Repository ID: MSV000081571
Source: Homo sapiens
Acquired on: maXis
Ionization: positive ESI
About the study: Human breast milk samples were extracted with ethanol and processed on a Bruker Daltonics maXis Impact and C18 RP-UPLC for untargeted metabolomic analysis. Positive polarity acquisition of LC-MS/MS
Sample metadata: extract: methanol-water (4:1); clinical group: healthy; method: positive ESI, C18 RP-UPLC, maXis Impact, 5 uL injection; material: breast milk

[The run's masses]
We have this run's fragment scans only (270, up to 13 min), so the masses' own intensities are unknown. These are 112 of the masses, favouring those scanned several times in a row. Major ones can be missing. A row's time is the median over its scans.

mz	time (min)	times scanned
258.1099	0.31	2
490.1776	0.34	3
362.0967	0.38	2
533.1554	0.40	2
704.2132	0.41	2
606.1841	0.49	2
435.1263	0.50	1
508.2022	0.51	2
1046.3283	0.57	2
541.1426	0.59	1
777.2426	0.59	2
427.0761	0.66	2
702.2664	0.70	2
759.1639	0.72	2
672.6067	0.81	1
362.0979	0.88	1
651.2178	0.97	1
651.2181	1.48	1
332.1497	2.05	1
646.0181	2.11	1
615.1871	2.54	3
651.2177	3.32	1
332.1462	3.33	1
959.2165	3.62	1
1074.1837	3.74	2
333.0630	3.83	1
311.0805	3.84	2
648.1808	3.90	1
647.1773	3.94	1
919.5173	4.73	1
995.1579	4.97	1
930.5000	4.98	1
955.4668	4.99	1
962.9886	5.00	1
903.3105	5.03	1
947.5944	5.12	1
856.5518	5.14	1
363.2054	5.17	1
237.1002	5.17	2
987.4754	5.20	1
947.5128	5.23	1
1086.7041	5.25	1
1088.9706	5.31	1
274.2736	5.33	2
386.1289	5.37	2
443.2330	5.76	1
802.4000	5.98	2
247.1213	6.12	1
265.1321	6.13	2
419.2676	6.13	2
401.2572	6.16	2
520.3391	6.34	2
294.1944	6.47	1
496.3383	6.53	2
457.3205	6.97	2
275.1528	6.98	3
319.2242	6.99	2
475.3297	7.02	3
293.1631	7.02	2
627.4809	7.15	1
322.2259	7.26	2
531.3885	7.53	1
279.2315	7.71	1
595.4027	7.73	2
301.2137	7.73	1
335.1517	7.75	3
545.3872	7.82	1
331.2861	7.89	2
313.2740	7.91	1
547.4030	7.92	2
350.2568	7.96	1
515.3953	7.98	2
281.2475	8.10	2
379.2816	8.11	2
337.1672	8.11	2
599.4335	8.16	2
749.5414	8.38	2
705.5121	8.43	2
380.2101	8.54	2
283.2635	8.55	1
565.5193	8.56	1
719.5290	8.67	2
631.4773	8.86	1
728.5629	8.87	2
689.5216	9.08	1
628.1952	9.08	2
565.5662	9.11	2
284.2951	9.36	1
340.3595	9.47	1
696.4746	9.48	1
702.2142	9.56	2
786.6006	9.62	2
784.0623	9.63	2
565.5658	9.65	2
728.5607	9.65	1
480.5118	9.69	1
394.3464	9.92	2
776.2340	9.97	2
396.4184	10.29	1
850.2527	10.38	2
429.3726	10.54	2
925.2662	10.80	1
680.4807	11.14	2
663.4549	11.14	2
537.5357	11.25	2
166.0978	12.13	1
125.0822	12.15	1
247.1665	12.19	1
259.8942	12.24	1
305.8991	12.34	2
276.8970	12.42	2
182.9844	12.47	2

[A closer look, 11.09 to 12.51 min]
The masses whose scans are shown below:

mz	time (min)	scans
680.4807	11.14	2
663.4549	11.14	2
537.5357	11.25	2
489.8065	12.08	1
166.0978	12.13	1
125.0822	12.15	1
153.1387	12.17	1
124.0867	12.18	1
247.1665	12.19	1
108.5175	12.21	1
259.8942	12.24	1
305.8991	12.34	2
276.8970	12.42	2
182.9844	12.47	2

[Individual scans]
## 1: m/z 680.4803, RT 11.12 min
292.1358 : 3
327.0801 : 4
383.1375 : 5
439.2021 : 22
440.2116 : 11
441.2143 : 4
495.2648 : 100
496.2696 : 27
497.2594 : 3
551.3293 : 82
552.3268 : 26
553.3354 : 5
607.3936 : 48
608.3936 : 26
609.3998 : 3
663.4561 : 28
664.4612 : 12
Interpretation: Likely Tris(2,4-di-tert-butylphenyl)phosphate, CC(C)(C)c1ccc(OP(=O)(Oc2ccc(C(C)(C)C)cc2C(C)(C)C)Oc2ccc(C(C)(C)C)cc2C(C)(C)C)c(C(C)(C)C)c1 (C42H63O4P, [M+NH4]+). Class: Organic phosphoric acids and derivatives.
Ranked candidates for C42H63O4P [M+NH4]+:
  0.85 Tris(2,4-di-tert-butylphenyl)phosphate, CC(C)(C)c1ccc(OP(=O)(Oc2ccc(C(C)(C)C)cc2C(C)(C)C)Oc2ccc(C(C)(C)C)cc2C(C)(C)C)c(C(C)(C)C)c1
  0.15 something else
Peak formulas, by exact mass:
  663.4561 = C42H64O4P+ (NH3 lost)
  607.3936 = C38H56O4P+ (C4H11N lost)
  551.3293 = C34H48O4P+ (C8H19N lost)
  495.2648 = C30H40O4P+ (C12H27N lost)
  440.2116 = C26H33O4P+•
  439.2021 = C26H32O4P+

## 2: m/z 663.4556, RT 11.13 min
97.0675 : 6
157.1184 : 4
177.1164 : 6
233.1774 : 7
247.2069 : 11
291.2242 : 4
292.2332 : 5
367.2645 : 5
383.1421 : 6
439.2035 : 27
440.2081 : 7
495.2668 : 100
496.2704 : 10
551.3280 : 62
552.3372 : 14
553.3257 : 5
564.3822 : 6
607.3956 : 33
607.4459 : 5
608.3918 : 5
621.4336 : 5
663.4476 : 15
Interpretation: Elutes with scan 1, and the two masses fit one molecule, C42H63O4P, as [M+NH4]+ there and [M+H]+ here. Likely Tris(2,4-di-tert-butylphenyl)phosphate, CC(C)(C)c1ccc(OP(=O)(Oc2ccc(C(C)(C)C)cc2C(C)(C)C)Oc2ccc(C(C)(C)C)cc2C(C)(C)C)c(C(C)(C)C)c1 (C42H63O4P, [M+H]+). Class: Organic phosphoric acids and derivatives.
Ranked candidates for C42H63O4P [M+H]+:
  0.80 Tris(2,4-di-tert-butylphenyl)phosphate, CC(C)(C)c1ccc(OP(=O)(Oc2ccc(C(C)(C)C)cc2C(C)(C)C)Oc2ccc(C(C)(C)C)cc2C(C)(C)C)c(C(C)(C)C)c1
  0.20 something else
Peak formulas, by exact mass:
  663.4476 = precursor
  552.3372 = C34H49O4P+•
  551.3280 = C34H48O4P+ (C8H16 lost)
  495.2668 = C30H40O4P+ (C12H24 lost)
  439.2035 = C26H32O4P+
  383.1421 = C22H24O4P+
  247.2069 = C17H27O+

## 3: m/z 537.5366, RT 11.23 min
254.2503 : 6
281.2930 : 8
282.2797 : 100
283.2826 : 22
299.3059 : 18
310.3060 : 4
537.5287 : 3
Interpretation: Tentatively N-[2-(hexadecanoylamino)ethyl]hexadecanamide, CCCCCCCCCCCCCCCC(=O)NCCNC(=O)CCCCCCCCCCCCCCC or a related isomer (C34H68N2O2, [M+H]+). A better scan would help confirm this.
Peak formulas, by exact mass:
  299.3059 = C18H39N2O+
  282.2797 = C18H36NO+

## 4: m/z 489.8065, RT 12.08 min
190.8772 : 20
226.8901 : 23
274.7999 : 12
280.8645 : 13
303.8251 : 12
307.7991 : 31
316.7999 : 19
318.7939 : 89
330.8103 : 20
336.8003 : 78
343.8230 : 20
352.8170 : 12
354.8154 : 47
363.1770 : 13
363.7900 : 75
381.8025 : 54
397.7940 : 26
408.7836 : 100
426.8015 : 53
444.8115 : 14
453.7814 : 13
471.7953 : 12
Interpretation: Likely inorganic or metal-containing ion.

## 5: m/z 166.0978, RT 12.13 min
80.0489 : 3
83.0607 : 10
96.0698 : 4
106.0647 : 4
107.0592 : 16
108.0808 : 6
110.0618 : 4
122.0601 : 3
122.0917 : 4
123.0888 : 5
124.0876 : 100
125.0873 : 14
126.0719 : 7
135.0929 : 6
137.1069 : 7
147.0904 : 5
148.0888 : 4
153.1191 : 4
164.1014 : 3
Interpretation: C8H12N3O+; most likely C8H11N3O as [M+H]+. No structure assigned. A better scan would help confirm this.
Peak formulas, by exact mass:
  124.0876 = C6H10N3+ (C2H2O lost)
  108.0808 = C7H10N+ (CH2N2O lost)
  83.0607 = C4H7N2+ (C4H5NO lost)

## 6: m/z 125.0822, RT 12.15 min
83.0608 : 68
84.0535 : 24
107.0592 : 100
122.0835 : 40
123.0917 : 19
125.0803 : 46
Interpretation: Tentative composition C5H9N4+. This spectrum alone may not be enough to confirm it.

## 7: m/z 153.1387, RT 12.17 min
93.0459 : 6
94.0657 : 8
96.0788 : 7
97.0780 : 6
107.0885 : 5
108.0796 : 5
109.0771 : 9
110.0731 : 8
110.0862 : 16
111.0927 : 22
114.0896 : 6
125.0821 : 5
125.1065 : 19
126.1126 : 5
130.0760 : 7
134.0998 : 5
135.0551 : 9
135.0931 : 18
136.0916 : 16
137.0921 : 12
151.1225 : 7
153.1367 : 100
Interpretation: Mass differences fit C2H4 to 125.1065, C3H6 to 111.0927, C3H9N to 94.0657. Small ions: 151.1225 C9H15N2+, 125.1065 C7H13N2+, 94.0657 C6H8N+.

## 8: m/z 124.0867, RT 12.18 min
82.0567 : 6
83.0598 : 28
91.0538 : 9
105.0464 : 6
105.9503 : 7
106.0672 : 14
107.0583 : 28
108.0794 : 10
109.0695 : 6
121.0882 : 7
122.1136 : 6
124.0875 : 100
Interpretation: The ion is C6H10N3+. A better scan would help confirm this.

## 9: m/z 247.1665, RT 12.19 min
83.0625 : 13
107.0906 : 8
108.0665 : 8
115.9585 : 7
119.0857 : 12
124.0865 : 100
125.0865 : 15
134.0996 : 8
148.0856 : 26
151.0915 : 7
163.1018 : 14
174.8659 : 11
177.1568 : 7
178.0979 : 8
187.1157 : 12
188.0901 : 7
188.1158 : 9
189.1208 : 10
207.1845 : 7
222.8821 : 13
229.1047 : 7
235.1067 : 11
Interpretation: Tentative composition C12H19N6+.

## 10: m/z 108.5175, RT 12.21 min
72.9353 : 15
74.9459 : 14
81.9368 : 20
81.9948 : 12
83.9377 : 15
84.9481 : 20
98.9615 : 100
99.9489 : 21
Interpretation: Likely inorganic or metal-containing ion.

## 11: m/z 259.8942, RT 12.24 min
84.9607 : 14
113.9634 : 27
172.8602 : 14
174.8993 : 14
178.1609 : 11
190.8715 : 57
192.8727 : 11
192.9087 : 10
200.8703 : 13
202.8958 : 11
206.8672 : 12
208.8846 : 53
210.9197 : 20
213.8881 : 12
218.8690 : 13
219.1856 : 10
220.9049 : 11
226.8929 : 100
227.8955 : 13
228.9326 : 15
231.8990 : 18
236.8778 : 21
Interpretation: Likely inorganic or metal-containing ion.

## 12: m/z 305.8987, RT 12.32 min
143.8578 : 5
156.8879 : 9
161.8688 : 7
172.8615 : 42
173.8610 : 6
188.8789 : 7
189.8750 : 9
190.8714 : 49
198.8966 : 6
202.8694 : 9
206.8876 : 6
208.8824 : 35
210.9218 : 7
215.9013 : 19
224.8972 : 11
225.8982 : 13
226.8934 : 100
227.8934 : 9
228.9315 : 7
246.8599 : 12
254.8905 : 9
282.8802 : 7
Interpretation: Likely inorganic or metal-containing ion.

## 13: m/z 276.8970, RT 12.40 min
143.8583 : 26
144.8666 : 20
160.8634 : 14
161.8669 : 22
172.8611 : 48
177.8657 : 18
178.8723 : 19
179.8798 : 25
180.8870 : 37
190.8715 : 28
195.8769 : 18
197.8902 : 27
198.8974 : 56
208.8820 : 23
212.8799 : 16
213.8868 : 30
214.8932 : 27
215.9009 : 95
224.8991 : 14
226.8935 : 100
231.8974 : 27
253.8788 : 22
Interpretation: Likely inorganic or metal-containing ion.

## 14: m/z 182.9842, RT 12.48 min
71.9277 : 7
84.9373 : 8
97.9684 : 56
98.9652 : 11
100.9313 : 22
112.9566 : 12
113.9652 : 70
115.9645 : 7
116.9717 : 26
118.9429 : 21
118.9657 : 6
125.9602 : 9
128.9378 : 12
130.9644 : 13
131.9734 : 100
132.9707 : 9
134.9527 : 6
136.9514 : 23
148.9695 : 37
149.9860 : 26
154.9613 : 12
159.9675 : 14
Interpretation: Likely inorganic or metal-containing ion.

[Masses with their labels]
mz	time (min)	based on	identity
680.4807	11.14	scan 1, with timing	probably [M+NH4]+ of the molecule that gives 663.4549 (likely Tris(2,4-di-tert-butylphenyl)phosphate), usually a lab contaminant
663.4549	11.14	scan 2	likely Tris(2,4-di-tert-butylphenyl)phosphate, C42H63O4P [M+H]+, usually a lab contaminant
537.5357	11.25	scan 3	tentatively N-[2-(hexadecanoylamino)ethyl]hexadecanamide or an isomer, C34H68N2O2 [M+H]+, usually a lab contaminant
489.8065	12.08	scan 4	probably an inorganic or metal-containing ion
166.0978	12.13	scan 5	probably C8H11N3O [M+H]+
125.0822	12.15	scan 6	tentatively C5H9N4+
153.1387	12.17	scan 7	unknown
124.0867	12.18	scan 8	probably C6H10N3+
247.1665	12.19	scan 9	tentatively C12H19N6+
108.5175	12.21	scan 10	probably an inorganic or metal-containing ion
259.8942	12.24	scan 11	probably an inorganic or metal-containing ion
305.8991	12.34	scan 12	probably an inorganic or metal-containing ion
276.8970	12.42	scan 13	probably an inorganic or metal-containing ion
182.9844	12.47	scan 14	probably an inorganic or metal-containing ion

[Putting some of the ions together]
- At 11.14 min, 2 masses probably come from one molecule, likely Tris(2,4-di-tert-butylphenyl)phosphate (C42H63O4P), usually a lab contaminant: 663.4549 [M+H]+ and 680.4807 [M+NH4]+.